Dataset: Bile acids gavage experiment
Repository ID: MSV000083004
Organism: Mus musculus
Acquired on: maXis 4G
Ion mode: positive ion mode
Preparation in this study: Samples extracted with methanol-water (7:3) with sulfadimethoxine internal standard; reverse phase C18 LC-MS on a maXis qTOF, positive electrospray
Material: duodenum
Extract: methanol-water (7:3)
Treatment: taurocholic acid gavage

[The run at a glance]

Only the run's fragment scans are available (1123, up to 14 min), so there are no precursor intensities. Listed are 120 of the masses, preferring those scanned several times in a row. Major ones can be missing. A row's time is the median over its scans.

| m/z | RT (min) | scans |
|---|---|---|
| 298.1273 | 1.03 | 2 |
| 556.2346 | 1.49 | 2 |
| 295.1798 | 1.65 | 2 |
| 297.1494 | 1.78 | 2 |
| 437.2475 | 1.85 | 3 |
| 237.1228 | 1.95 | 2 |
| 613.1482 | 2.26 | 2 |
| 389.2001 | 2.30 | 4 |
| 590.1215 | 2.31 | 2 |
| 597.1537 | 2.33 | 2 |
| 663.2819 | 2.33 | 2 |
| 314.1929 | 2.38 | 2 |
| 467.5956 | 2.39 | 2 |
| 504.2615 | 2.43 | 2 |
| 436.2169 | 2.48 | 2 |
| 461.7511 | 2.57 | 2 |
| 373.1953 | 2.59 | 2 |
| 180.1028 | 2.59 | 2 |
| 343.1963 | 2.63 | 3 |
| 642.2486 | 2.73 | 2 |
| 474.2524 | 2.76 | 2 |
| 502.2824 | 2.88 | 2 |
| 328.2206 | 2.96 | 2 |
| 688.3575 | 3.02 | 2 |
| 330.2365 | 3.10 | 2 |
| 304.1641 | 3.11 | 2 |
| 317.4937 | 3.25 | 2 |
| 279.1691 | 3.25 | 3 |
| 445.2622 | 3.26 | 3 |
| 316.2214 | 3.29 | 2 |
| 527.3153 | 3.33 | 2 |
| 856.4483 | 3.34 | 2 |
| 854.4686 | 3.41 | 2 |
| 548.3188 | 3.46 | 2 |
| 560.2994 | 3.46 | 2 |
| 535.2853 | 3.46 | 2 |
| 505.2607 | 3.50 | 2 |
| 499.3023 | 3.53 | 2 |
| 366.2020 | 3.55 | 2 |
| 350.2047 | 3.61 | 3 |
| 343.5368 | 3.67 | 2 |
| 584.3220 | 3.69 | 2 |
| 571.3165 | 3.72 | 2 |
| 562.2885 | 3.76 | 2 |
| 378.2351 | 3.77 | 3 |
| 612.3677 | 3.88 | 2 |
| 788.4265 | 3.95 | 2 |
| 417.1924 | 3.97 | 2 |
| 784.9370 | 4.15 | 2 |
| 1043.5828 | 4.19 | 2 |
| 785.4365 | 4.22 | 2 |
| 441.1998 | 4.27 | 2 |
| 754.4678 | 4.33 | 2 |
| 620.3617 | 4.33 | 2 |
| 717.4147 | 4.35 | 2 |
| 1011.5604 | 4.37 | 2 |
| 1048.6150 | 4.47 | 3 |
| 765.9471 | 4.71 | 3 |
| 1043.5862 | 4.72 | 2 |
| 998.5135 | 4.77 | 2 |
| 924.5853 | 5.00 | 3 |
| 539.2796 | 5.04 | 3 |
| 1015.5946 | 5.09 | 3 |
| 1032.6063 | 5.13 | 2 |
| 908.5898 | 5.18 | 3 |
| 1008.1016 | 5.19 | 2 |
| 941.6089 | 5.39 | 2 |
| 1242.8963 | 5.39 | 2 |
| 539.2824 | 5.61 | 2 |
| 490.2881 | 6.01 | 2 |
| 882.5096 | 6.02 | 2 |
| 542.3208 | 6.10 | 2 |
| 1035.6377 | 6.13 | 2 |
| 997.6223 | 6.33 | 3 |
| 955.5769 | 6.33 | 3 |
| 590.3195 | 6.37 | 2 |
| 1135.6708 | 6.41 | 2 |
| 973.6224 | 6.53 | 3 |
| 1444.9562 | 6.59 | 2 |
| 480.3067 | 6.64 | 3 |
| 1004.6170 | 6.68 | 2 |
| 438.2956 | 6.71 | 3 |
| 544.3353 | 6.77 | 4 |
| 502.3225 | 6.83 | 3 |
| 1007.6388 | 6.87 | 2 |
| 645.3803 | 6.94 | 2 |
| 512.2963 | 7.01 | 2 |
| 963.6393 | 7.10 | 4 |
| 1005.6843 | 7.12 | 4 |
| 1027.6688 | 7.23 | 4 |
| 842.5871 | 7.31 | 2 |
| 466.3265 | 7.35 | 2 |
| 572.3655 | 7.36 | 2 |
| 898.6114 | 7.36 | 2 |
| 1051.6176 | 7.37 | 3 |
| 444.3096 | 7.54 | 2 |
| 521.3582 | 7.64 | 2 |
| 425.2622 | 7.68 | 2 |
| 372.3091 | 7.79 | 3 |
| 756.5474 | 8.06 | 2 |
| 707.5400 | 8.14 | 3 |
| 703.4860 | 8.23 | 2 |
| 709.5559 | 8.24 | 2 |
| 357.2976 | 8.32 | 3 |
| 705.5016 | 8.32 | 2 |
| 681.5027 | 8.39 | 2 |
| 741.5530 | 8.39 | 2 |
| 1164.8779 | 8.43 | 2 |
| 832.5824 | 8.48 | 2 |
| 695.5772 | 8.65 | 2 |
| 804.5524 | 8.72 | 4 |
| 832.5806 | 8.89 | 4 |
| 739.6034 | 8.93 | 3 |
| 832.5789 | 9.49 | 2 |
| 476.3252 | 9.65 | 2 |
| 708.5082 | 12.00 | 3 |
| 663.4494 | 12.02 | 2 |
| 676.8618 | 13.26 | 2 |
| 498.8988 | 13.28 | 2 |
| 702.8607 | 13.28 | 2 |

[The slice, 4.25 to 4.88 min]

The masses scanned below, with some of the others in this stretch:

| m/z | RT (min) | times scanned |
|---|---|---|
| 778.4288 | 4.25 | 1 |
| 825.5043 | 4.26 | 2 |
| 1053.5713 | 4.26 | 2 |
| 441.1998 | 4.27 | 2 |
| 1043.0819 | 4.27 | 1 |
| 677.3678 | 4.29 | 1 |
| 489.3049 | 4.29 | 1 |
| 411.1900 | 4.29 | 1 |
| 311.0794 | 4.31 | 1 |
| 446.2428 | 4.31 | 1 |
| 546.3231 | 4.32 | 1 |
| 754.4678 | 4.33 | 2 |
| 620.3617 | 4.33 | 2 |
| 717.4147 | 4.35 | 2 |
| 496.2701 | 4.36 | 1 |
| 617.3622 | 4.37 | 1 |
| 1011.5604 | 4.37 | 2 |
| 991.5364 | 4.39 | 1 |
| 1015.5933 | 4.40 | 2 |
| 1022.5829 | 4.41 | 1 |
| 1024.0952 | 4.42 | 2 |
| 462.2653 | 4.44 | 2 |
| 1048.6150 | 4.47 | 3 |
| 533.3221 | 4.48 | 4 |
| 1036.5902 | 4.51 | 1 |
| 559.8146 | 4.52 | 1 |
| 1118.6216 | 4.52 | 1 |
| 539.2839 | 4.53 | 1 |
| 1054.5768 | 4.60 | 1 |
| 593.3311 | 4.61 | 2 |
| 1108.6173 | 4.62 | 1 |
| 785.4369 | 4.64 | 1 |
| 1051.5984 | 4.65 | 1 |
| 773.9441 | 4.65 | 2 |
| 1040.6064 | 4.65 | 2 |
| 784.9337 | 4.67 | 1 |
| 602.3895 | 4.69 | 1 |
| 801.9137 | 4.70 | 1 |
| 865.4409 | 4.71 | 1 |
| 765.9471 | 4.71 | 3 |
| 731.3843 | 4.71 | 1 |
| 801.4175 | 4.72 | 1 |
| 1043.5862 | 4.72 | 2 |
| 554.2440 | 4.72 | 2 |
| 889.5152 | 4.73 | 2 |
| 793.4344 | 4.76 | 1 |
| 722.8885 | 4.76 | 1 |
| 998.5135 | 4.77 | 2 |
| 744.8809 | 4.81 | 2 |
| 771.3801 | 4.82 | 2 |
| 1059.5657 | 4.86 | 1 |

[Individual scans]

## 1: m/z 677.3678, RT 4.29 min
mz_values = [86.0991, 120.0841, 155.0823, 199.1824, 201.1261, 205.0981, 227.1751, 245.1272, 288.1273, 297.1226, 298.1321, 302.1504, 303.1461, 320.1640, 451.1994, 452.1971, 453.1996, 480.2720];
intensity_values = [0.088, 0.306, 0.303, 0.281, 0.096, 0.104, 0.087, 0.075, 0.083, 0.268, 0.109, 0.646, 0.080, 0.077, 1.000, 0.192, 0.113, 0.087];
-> Ion C33H53N6O7S+, likely [M+H]+ of C33H52N6O7S; structure open. (p = 0.86).
Assigned peaks:
m/z 453.1996 C25H29N2O6+
m/z 452.1971 C20H30N5O5S+
m/z 227.1751 C12H23N2O2+
m/z 205.0981 C11H13N2O2+
m/z 155.0823 C7H11N2O2+
m/z 120.0841 C5H14NS+

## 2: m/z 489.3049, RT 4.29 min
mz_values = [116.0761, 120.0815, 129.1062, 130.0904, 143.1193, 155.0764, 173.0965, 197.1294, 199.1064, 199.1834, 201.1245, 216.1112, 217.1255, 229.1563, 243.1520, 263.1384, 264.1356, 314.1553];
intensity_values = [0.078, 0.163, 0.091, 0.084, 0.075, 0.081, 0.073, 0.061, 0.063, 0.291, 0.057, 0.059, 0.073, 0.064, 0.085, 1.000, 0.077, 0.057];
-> Best ion formula, uncertain: C26H41N4O5+. (p = 0.52).
Assigned peaks:
m/z 264.1356 C13H18N3O3+
m/z 263.1384 C14H19N2O3+
m/z 229.1563 C11H21N2O3+
m/z 201.1245 C9H17N2O3+
m/z 197.1294 C10H17N2O2+
m/z 173.0965 C12H13O+
m/z 143.1193 C7H15N2O+
m/z 120.0815 C8H10N+

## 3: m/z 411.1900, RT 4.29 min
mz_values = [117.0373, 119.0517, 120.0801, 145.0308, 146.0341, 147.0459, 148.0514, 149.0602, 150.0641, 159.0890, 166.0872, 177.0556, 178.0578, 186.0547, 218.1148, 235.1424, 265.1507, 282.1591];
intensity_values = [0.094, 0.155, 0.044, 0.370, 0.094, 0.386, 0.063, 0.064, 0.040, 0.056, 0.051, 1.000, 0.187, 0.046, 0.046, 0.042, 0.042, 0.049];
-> Likely COc1cc(C=CC(=O)NCCCCNC(=O)C=Cc2ccc(O)cc2)ccc1O (C23H26N2O5, [M+H]+).

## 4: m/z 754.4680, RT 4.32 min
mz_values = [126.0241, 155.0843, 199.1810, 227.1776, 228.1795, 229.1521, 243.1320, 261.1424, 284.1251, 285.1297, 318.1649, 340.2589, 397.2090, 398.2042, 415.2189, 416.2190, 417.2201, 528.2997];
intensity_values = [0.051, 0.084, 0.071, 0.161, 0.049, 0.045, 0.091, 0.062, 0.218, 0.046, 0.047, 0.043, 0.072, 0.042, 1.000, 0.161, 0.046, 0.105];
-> Best ion formula, uncertain: C36H64N7O10+. (p = 0.69).
Assigned peaks:
m/z 416.2190 C22H30N3O5+
m/z 415.2189 C18H31N4O7+
m/z 340.2589 C18H34N3O3+
m/z 199.1810 C11H23N2O+

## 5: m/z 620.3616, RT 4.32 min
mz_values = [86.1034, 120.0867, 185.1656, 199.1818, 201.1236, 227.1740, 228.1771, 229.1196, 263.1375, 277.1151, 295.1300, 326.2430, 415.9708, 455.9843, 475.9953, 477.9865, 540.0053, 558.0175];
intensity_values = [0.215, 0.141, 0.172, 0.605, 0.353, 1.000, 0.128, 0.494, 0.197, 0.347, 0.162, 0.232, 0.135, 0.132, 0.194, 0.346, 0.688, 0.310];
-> Best ion formula, uncertain: C31H50N5O8+. (p = 0.80).
Assigned peaks:
m/z 326.2430 C17H32N3O3+
m/z 295.1300 C14H19N2O5+
m/z 277.1151 C9H17N4O6+
m/z 229.1196 C10H17N2O4+
m/z 201.1236 C9H17N2O3+
m/z 199.1818 C11H23N2O+
m/z 185.1656 C10H21N2O+

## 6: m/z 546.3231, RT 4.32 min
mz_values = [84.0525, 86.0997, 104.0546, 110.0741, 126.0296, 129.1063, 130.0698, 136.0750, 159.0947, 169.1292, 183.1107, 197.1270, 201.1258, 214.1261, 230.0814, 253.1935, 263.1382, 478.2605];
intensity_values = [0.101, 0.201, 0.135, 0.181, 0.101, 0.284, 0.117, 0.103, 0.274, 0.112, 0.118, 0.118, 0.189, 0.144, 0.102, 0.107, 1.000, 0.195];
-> Best ion formula, uncertain: C27H48NO10+. This spectrum alone may not be enough to confirm it.

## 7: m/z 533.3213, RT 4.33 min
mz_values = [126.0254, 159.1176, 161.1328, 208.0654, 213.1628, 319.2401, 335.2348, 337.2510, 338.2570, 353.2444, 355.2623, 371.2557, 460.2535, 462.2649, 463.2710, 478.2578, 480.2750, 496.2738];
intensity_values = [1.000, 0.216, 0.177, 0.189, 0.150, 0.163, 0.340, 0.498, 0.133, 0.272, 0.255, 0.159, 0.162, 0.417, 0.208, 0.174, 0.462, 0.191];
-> Likely taurohyocholic acid, CC(CCC(=O)NCCS(=O)(=O)O)C1CCC2C3C(O)C(O)C4CC(O)CCC4(C)C3CCC12C or a close isomer (C26H45NO7S, [M+NH4]+). (p = 0.73). Likely class: Steroids and steroid derivatives.
Assigned peaks:
m/z 480.2750 C26H42NO5S+ loss of 2 H2O + NH3
m/z 371.2557 C19H35N2O5+
m/z 355.2623 C24H35O2+
m/z 353.2444 C19H33N2O4+
m/z 213.1628 C16H21+
m/z 208.0654 C7H14NO4S+
m/z 161.1328 C12H17+
m/z 159.1176 C12H15+
m/z 126.0254 C5H6N2S+•
Ranked candidates for C26H45NO7S [M+NH4]+:
taurohyocholic acid, CC(CCC(=O)NCCS(=O)(=O)O)C1CCC2C3C(O)C(O)C4CC(O)CCC4(C)C3CCC12C: 0.33
CC(CCC(=O)NCCS(=O)(=O)O)C1CCC2C3(O)CCC4CC(O)CCC4(C)C3CC(O)C12C: 0.09
CC(CCC(=O)NCCS(=O)(=O)O)C1CCC2(O)C3C(O)CC4CC(O)CCC4(C)C3CCC12C: 0.06
CC(CCC(=O)NCCS(=O)(=O)O)C1CCC2C3C(O)CC4CC(O)CCC4(C)C3(O)CCC12C: 0.05
none of these: 0.47

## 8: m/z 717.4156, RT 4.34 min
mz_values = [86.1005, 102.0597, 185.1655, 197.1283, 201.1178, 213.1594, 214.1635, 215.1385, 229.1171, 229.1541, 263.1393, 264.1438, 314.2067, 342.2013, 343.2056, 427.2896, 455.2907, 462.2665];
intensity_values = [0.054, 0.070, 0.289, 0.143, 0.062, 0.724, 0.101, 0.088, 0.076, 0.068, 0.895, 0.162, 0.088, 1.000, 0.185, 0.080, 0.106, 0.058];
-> Ion C36H57N6O9+, likely [M+H]+ of C36H56N6O9; structure open. (p = 0.87).
Assigned peaks:
m/z 462.2665 C29H36NO4+
m/z 455.2907 C27H39N2O4+
m/z 314.2067 C15H28N3O4+
m/z 263.1393 C14H19N2O3+
m/z 229.1541 C11H21N2O3+
m/z 215.1385 C10H19N2O3+
m/z 213.1594 C11H21N2O2+
m/z 197.1283 C10H17N2O2+
m/z 185.1655 C10H21N2O+

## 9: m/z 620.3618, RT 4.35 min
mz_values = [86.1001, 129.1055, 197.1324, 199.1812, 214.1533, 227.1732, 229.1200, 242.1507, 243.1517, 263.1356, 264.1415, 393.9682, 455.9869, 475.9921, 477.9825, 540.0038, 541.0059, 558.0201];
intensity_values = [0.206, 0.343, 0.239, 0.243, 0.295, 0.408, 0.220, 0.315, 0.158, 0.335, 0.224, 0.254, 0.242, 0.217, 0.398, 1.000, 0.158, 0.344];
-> Best ion formula, uncertain: C31H50N5O8+. A better scan would help confirm this. Some main peaks are unassigned, so the spectrum may be mixed.

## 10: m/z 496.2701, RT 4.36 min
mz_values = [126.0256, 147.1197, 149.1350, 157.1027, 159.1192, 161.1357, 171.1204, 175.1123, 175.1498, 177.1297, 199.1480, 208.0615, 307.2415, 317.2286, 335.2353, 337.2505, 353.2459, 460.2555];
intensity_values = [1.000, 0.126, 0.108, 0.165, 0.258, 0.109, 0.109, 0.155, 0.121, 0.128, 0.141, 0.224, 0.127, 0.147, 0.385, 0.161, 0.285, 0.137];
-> Ion C26H42NO6S+, likely [M+H]+ of C26H41NO6S; structure open. (p = 0.80). Likely class: Steroids and steroid derivatives.
Assigned peaks:
m/z 460.2555 C26H38NO4S+ loss of 2 H2O
m/z 353.2459 C24H33O2+
m/z 335.2353 C24H31O+
m/z 307.2415 C23H31+
m/z 208.0615 C10H10NO4+
m/z 199.1480 C15H19+
m/z 177.1297 C9H21OS+
m/z 175.1123 C12H15O+
m/z 171.1204 C10H19S+
m/z 161.1357 C9H21S+
m/z 159.1192 C9H19S+
m/z 147.1197 C8H19S+

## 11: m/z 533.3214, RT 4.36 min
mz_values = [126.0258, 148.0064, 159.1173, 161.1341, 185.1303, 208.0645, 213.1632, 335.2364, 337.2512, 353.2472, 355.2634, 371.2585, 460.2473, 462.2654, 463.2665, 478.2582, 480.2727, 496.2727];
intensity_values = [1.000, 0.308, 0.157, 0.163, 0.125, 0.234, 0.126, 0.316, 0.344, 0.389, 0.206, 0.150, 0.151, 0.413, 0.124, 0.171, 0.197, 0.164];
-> Tentatively taurohyocholic acid, CC(CCC(=O)NCCS(=O)(=O)O)C1CCC2C3C(O)C(O)C4CC(O)CCC4(C)C3CCC12C or a related isomer (C26H45NO7S, [M+NH4]+). (p = 0.60).
Assigned peaks:
m/z 460.2473 C23H40O7S+•
m/z 371.2585 C24H35O3+
m/z 355.2634 C24H35O2+
m/z 213.1632 C16H21+
m/z 208.0645 C7H14NO4S+
m/z 159.1173 C12H15+
m/z 148.0064 C4H6NO3S+
m/z 126.0258 C5H6N2S+•
Ranked candidates for C26H45NO7S [M+NH4]+:
taurohyocholic acid, CC(CCC(=O)NCCS(=O)(=O)O)C1CCC2C3C(O)C(O)C4CC(O)CCC4(C)C3CCC12C: 0.40
CC(CCC(=O)NCCS(=O)(=O)O)C1CCC2C3(O)CCC4CC(O)CCC4(C)C3CC(O)C12C: 0.10
CC(CCC(=O)NCCS(=O)(=O)O)C1CCC2(O)C3C(O)CC4CC(O)CCC4(C)C3CCC12C: 0.05
CC(CCC(=O)NCCS(=O)(=O)O)C1CCC2C3C(O)CC4CC(O)CCC4(C)C3(O)CCC12C: 0.04
none of these: 0.41

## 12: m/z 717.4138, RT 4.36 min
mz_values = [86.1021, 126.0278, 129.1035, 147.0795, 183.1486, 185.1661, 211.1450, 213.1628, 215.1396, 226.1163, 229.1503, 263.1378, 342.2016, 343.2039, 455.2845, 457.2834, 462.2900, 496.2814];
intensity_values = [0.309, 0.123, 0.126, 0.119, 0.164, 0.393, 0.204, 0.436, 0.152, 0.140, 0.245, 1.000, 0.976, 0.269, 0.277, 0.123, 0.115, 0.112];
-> Ion C36H57N6O9+, likely [M+H]+ of C36H56N6O9; structure open. A better scan would help confirm this. (p = 0.83).
Assigned peaks:
m/z 496.2814 C28H38N3O5+
m/z 342.2016 C16H28N3O5+
m/z 215.1396 C10H19N2O3+
m/z 213.1628 C16H21+
m/z 211.1450 C11H19N2O2+
m/z 185.1661 C10H21N2O+
m/z 183.1486 C10H19N2O+
m/z 129.1035 C6H13N2O+

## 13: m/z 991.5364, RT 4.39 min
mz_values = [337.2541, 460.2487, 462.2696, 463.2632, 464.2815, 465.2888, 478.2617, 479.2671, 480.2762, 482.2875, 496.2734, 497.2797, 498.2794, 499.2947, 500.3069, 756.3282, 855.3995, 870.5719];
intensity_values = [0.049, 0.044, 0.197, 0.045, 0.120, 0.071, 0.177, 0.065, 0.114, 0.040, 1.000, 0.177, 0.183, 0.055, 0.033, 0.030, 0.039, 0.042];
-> Elutes with scan 10, and the two masses fit one molecule, C26H41NO6S, as [M+H]+ there and [2M+H]+ here. That would make the ion C52H83N2O12S2+.
Assigned peaks:
m/z 870.5719 C50H80NO11+
m/z 460.2487 C29H34NO4+

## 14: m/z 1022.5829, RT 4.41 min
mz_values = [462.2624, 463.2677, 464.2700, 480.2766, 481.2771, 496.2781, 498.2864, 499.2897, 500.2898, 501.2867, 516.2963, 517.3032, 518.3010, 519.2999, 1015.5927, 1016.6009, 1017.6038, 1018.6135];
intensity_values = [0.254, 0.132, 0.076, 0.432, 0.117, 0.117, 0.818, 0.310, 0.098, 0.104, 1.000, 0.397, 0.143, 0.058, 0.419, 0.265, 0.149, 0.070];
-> Best ion formula, uncertain: C52H90N2NaO12S2+. What was isolated is the M+1 isotope of that ion. (p = 0.58)

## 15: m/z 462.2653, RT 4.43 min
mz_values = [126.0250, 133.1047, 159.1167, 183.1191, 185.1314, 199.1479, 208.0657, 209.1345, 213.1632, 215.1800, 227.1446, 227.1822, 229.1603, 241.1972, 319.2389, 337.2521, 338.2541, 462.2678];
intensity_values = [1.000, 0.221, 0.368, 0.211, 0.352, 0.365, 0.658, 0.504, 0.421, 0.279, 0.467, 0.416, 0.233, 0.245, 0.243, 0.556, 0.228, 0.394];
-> Best ion formula, uncertain: C26H40NO4S+. (p = 0.64).
Assigned peaks:
m/z 462.2678 C26H40NO4S+ precursor
m/z 337.2521 C24H33O+
m/z 241.1972 C15H29S+
m/z 229.1603 C16H21O+
m/z 227.1822 C14H27S+
m/z 227.1446 C16H19O+
m/z 215.1800 C16H23+
m/z 213.1632 C16H21+
m/z 199.1479 C15H19+
m/z 185.1314 C14H17+
m/z 159.1167 C12H15+
m/z 133.1047 C7H17S+

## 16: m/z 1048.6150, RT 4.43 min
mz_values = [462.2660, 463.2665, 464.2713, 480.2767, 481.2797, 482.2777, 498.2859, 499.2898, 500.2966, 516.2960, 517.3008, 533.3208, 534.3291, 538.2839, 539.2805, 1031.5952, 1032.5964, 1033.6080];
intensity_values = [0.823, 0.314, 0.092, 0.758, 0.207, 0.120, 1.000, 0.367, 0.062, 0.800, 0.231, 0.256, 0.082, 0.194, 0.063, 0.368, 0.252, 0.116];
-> Elutes with scan 7, and together they fit one molecule, C26H45NO7S, as [M+NH4]+ there and [2M+NH4]+ here. The ion is then C52H94N3O14S2+.
Assigned peaks:
m/z 1032.5964 C52H92N2O14S2+•
m/z 1031.5952 C52H91N2O14S2+ loss of NH3

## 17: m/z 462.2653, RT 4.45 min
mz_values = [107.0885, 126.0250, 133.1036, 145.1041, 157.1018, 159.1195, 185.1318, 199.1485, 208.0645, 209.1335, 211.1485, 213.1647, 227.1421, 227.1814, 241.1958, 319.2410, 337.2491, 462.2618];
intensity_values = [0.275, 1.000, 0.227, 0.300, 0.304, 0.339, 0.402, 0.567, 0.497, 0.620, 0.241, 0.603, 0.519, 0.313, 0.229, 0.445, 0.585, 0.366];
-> Best ion formula, uncertain: C26H40NO4S+. (p = 0.64).
Assigned peaks:
m/z 319.2410 C24H31+
m/z 241.1958 C18H25+
m/z 227.1421 C16H19O+
m/z 213.1647 C16H21+
m/z 211.1485 C16H19+
m/z 209.1335 C16H17+
m/z 208.0645 C7H14NO4S+
m/z 199.1485 C15H19+
m/z 185.1318 C14H17+
m/z 159.1195 C9H19S+
m/z 157.1018 C12H13+
m/z 145.1041 C8H17S+
m/z 133.1036 C7H17S+

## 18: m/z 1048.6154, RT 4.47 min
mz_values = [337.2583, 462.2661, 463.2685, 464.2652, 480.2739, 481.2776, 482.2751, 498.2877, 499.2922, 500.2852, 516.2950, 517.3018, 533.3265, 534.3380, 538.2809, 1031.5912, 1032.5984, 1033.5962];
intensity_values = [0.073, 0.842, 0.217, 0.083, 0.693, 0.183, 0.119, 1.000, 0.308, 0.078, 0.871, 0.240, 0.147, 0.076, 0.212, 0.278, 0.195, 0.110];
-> Comes out with scan 7, and together they fit one molecule, C26H45NO7S, as [M+NH4]+ there and [2M+NH4]+ here. The ion is then C52H94N3O14S2+.
Assigned peaks:
m/z 1033.5962 C51H91N3O14S2+•
m/z 1032.5984 C52H92N2O14S2+•
m/z 1031.5912 C52H91N2O14S2+ loss of NH3

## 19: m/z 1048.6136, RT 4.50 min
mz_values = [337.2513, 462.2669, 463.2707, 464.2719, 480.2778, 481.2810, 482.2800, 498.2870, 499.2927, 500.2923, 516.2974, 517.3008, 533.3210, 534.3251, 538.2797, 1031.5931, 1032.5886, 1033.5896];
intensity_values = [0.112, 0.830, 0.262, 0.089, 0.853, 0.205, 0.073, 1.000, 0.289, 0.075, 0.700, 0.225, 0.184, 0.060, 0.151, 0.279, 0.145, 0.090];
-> Appears at about the same time as scan 7, and together they fit one molecule, C26H45NO7S, as [M+NH4]+ there and [2M+NH4]+ here. That would make the ion C52H94N3O14S2+.
Assigned peaks:
m/z 1032.5886 C51H90N3O14S2+ loss of CH4
m/z 1031.5931 C52H91N2O14S2+ loss of NH3

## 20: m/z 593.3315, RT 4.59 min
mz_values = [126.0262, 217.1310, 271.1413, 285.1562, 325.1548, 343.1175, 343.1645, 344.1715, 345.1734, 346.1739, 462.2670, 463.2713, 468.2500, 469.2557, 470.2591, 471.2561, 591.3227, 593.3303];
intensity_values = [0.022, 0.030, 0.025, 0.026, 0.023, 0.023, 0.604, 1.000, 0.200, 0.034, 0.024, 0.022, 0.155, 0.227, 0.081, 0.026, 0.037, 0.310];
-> Ion C33H45N4O6+, likely [M+H]+ of C33H44N4O6; structure open. (p = 0.71). Likely class: Tetrapyrroles and derivatives.
Assigned peaks:
m/z 593.3303 C33H45N4O6+ precursor
m/z 469.2557 C28H37O6+
m/z 468.2500 C26H34N3O5+
m/z 343.1645 C19H23N2O4+
Ranked candidates for C33H44N4O6 [M+H]+:
CCC1=C(C)C(Cc2[nH]c(C=C3N=C(CC4NC(=O)C(C)C4CC)C(C)=C3CCC(=O)O)c(CCC(=O)O)c2C)NC1=O (in silico): 0.16
none of these: 0.84

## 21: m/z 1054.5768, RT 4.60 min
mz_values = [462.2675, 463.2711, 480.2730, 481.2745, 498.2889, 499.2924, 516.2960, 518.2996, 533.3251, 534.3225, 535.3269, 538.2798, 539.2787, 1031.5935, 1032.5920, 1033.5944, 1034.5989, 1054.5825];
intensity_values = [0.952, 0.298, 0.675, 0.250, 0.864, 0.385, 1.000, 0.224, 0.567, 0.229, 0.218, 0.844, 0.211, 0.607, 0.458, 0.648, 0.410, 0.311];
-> Best ion formula, uncertain: C52H90N2NaO14S2+. What was isolated is the M+1 isotope of that ion.

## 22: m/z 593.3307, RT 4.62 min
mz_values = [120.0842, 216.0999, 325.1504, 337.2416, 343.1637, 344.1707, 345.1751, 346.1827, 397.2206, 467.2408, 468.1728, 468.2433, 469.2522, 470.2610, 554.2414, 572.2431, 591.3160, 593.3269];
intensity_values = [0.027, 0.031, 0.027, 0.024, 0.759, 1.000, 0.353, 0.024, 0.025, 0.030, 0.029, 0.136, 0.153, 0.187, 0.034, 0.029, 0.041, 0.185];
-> Ion C33H45N4O6+, likely [M+H]+ of C33H44N4O6; structure open. (p = 0.86).
Assigned peaks:
m/z 469.2522 C30H33N2O3+
m/z 468.2433 C30H32N2O3+•
m/z 344.1707 C14H24N4O6+•
Ranked candidates for C33H44N4O6 [M+H]+:
CCC1=C(C)C(=O)NC1CC1=NC(=Cc2[nH]c(CC3NC(=O)C(CC)C3C)c(C)c2CCC(=O)O)C(CCC(=O)O)=C1C (in silico): 0.12
CCC=C(C)C(Cc1[nH]c(C=C2N=C(CC3NC(=O)C(C)=C3CC)C(C)=C2CCC(=O)O)c(CCC(=O)O)c1C)NC=O: 0.04
none of these: 0.84

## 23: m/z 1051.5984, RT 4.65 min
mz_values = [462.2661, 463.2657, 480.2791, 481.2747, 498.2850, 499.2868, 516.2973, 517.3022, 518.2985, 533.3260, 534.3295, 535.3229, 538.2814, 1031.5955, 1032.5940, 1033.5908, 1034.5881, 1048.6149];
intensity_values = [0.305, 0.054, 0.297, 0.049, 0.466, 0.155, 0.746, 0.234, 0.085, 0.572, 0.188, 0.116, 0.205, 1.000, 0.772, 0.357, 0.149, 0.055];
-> Losses from the precursor: H2O to 1033.5908, HF to 1031.5955.

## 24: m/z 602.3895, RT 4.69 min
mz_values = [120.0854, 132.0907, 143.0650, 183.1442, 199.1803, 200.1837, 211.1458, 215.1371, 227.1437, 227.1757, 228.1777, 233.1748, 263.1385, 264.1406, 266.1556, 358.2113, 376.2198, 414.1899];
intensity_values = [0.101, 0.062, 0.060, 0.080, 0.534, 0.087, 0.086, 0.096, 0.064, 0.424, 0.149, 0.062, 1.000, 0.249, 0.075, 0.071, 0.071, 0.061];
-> Ion C32H52N5O6+, likely [M+H]+ of C32H51N5O6; structure open. (p = 0.87). Likely class: Polypeptides.
Assigned peaks:
m/z 414.1899 C23H28NO6+
m/z 376.2198 C15H30N5O6+
m/z 266.1556 C18H20NO+
m/z 263.1385 C14H19N2O3+
m/z 227.1757 C12H23N2O2+
m/z 227.1437 C16H19O+
m/z 211.1458 C11H19N2O2+
m/z 199.1803 C11H23N2O+
Ranked candidates for C32H51N5O6 [M+H]+:
CCC(C)C(N)C(=O)NC(C(=O)NC(C(=O)N1CCCC1C(=O)NC(Cc1ccccc1)C(=O)O)C(C)CC)C(C)CC (in silico): 0.11
none of these: 0.89

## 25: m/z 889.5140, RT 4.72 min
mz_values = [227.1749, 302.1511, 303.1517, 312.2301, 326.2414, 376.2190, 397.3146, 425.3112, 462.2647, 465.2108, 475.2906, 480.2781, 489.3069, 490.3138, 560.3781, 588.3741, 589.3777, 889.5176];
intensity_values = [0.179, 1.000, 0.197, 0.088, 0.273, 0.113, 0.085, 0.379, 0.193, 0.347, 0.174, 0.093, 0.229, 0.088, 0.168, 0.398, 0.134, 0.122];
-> Tentatively CC(C)CC(N)C(=O)NC(CC(C)C)C(=O)NC(C(=O)NC(C(=O)NC(Cc1ccc(O)cc1)C(=O)N1CCCC1C(=O)NC(Cc1c[nH]c2ccccc12)C(=O)O)C(C)C)C(C)C or a related isomer (C47H68N8O9, [M+H]+). (p = 0.64).
Assigned peaks:
m/z 889.5176 C47H69N8O9+ precursor
m/z 397.3146 C16H41N6O5+
m/z 376.2190 C15H30N5O6+
m/z 326.2414 C12H32N5O5+
m/z 302.1511 C16H20N3O3+
m/z 227.1749 C12H23N2O2+

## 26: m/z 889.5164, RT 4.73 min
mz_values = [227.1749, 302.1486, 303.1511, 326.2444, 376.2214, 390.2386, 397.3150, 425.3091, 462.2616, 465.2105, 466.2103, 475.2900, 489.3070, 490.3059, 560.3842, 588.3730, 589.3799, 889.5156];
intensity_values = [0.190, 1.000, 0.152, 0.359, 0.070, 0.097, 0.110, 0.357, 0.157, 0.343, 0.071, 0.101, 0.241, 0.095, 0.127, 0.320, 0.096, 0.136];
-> Tentatively CC(C)CC(N)C(=O)NC(CC(C)C)C(=O)NC(C(=O)NC(C(=O)NC(Cc1ccc(O)cc1)C(=O)N1CCCC1C(=O)NC(Cc1c[nH]c2ccccc12)C(=O)O)C(C)C)C(C)C or a related isomer (C47H68N8O9, [M+H]+). (p = 0.65). Likely class: Polypeptides.
Assigned peaks:
m/z 889.5156 C47H69N8O9+ precursor
m/z 326.2444 C17H32N3O3+
m/z 227.1749 C12H23N2O2+

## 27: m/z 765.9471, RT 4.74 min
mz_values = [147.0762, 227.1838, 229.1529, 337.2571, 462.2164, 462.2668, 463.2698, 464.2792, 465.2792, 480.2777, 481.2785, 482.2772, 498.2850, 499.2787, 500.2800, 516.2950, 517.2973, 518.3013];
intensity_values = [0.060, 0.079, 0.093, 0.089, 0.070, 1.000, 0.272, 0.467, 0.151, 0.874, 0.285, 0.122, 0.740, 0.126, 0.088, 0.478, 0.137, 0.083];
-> By mass alone: 147.0762 C5H11N2O3+.

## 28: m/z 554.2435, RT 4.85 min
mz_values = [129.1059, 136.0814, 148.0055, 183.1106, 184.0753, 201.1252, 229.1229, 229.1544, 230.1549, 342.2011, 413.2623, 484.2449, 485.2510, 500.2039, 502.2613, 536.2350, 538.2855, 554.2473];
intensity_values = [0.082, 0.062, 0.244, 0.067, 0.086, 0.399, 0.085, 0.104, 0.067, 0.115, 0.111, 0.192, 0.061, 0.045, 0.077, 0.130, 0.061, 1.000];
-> Losses from the precursor: H2O to 536.2350. Ranked ion formulas (unconfirmed): C27H35F3N3O6+ 0.11.

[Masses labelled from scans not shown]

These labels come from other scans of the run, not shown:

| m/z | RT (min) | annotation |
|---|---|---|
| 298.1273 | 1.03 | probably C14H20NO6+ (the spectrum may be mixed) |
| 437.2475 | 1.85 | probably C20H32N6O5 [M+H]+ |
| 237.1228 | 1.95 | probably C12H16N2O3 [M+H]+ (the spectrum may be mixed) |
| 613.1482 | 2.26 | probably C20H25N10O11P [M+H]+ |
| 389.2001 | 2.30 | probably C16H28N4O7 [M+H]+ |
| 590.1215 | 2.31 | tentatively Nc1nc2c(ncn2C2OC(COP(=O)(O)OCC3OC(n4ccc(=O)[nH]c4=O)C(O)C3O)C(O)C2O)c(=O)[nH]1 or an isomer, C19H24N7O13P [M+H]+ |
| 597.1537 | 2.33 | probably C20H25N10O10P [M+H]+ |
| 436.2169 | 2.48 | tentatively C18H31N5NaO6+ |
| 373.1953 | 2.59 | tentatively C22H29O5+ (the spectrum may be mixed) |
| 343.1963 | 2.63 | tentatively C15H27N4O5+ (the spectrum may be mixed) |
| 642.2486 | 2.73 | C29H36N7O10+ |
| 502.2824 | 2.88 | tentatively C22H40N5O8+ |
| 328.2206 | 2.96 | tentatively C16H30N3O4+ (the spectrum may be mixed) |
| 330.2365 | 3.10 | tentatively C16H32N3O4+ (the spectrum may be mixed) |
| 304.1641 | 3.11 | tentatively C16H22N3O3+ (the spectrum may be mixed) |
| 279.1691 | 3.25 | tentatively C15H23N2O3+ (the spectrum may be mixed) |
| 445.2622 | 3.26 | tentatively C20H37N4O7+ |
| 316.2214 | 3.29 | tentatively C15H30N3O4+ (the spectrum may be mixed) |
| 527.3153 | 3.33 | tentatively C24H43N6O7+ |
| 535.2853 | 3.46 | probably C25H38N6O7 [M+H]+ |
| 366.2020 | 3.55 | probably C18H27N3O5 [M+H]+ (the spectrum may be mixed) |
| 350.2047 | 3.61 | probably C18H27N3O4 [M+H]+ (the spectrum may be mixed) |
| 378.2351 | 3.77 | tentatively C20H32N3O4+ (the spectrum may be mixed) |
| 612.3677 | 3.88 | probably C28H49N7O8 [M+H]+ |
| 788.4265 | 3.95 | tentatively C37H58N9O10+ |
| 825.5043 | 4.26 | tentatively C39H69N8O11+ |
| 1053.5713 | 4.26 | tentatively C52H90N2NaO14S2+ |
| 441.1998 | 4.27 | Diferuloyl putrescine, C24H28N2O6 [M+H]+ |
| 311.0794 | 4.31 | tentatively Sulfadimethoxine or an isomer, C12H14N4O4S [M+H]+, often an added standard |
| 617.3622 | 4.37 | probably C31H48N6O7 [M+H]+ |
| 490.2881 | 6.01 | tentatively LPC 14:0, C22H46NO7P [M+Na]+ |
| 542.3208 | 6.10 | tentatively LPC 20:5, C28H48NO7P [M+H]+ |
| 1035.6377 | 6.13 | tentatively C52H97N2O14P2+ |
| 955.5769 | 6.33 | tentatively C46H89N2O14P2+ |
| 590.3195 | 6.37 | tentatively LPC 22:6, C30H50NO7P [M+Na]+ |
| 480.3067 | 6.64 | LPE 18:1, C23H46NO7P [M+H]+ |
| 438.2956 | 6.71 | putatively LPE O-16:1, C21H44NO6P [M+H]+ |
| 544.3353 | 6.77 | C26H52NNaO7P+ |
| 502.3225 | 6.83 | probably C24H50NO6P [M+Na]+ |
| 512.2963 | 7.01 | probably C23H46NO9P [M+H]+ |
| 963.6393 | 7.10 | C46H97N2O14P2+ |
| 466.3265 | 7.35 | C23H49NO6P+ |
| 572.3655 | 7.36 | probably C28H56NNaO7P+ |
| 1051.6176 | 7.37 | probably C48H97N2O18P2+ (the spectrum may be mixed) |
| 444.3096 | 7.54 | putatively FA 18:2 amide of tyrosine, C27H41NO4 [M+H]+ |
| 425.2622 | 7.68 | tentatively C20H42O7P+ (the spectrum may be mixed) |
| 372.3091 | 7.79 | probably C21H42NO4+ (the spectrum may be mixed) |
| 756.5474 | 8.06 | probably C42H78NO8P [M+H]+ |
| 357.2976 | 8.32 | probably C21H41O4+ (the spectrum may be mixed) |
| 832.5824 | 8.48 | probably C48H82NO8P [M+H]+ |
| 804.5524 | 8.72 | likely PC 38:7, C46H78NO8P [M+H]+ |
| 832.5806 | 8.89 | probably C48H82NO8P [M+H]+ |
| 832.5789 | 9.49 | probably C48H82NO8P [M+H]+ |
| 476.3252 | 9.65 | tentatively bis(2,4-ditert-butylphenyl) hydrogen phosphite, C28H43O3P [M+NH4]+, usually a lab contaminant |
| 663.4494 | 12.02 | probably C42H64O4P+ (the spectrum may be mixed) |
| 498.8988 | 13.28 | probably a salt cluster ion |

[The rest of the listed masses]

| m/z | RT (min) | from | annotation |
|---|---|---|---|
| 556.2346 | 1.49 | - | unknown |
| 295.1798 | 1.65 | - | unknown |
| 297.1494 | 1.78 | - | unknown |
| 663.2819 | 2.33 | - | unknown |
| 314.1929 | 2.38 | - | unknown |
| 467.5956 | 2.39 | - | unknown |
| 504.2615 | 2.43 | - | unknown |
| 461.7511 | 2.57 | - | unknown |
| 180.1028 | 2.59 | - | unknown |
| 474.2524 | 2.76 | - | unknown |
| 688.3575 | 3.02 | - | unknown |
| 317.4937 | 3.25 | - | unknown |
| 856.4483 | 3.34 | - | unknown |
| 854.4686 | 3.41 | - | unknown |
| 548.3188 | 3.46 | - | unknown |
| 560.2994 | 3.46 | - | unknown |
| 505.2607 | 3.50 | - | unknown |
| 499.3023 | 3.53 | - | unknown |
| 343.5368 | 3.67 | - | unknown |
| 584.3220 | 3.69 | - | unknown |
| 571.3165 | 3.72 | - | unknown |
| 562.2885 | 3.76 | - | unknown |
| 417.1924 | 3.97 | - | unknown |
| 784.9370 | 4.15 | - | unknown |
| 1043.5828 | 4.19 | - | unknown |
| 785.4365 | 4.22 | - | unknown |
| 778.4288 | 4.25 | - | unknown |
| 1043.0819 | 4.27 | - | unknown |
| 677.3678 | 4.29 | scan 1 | probably C33H52N6O7S [M+H]+ |
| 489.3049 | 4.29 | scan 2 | tentatively C26H41N4O5+ |
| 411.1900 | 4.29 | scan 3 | likely COc1cc(C=CC(=O)NCCCCNC(=O)C=Cc2ccc(O)cc2)ccc1O, C23H26N2O5 [M+H]+ |
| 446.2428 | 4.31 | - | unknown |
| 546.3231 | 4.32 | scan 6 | tentatively C27H48NO10+ |
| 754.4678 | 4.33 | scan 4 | tentatively C36H64N7O10+ |
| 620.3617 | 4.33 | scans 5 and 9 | tentatively C31H50N5O8+ |
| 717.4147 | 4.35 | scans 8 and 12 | probably C36H56N6O9 [M+H]+ |
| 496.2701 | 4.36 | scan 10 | probably C26H41NO6S [M+H]+ |
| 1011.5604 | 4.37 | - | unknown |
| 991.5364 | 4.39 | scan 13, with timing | probably [2M+H]+ of the molecule that gives 496.2701 (C26H41NO6S) |
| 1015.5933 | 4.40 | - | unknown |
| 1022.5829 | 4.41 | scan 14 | perhaps an isotope peak of C52H90N2NaO12S2+ |
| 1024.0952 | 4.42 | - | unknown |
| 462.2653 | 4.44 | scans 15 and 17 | tentatively C26H40NO4S+ |
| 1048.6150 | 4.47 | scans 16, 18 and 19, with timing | probably [2M+NH4]+ of the molecule that gives 533.3221 (likely taurohyocholic acid or an isomer) |
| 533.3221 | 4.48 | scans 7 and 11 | likely taurohyocholic acid or an isomer, C26H45NO7S [M+NH4]+ |
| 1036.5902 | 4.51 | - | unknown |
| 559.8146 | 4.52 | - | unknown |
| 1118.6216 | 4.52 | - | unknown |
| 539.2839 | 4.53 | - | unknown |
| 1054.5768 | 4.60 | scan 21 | perhaps an isotope peak of C52H90N2NaO14S2+ |
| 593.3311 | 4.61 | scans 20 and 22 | probably C33H44N4O6 [M+H]+ |
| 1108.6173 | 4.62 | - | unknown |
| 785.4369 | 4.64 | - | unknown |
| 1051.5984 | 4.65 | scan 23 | unknown |
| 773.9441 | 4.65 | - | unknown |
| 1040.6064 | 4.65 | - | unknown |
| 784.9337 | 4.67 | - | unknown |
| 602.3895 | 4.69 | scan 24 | probably C32H51N5O6 [M+H]+ |
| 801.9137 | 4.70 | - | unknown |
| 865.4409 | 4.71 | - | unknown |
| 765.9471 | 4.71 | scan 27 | unknown |
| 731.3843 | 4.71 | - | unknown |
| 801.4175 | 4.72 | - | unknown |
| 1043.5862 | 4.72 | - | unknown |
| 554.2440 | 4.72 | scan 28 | unknown |
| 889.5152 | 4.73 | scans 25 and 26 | tentatively CC(C)CC(N)C(=O)NC(CC(C)C)C(=O)NC(C(=O)NC(C(=O)NC(Cc1ccc(O)cc1)C(=O)N1CCCC1C(=O)NC(Cc1c[nH]c2ccccc12)C(=O)O)C(C)C)C(C)C or an isomer, C47H68N8O9 [M+H]+ |
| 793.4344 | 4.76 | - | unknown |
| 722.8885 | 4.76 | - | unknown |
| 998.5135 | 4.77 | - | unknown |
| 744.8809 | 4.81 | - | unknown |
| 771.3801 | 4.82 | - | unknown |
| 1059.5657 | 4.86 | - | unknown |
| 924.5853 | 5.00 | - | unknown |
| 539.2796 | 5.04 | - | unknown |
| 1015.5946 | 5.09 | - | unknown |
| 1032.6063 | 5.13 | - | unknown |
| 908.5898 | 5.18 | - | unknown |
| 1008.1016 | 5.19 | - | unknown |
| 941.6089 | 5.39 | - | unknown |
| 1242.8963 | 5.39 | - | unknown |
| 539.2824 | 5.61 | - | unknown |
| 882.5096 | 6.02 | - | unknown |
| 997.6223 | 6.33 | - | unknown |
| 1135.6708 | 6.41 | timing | probably [2M+H]+ of the molecule that gives 590.3195 (tentatively LPC 22:6) |
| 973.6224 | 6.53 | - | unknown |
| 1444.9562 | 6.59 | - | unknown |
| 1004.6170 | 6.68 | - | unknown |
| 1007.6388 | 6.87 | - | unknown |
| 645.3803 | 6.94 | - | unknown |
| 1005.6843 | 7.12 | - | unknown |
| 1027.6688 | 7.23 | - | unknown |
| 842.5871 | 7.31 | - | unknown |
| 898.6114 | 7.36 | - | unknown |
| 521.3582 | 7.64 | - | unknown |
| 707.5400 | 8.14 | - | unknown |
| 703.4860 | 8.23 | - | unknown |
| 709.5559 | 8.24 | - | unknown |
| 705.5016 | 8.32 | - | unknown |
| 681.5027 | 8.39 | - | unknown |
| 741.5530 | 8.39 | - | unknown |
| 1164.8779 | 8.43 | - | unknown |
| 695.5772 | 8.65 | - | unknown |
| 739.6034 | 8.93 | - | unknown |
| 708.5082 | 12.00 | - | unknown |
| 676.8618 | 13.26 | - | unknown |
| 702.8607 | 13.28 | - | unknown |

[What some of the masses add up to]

- At 4.36 min, 2 masses probably come from one molecule, C26H41NO6S: 496.2701 [M+H]+ and 991.5364 [2M+H]+.
- At 4.48 min, 2 masses probably come from one molecule, likely taurohyocholic acid or an isomer (C26H45NO7S): 533.3221 [M+NH4]+ and 1048.6150 [2M+NH4]+.
- At 6.37 min, 2 masses probably come from one molecule, tentatively LPC 22:6 (C30H50NO7P): 590.3195 [M+Na]+ and 1135.6708 [2M+H]+.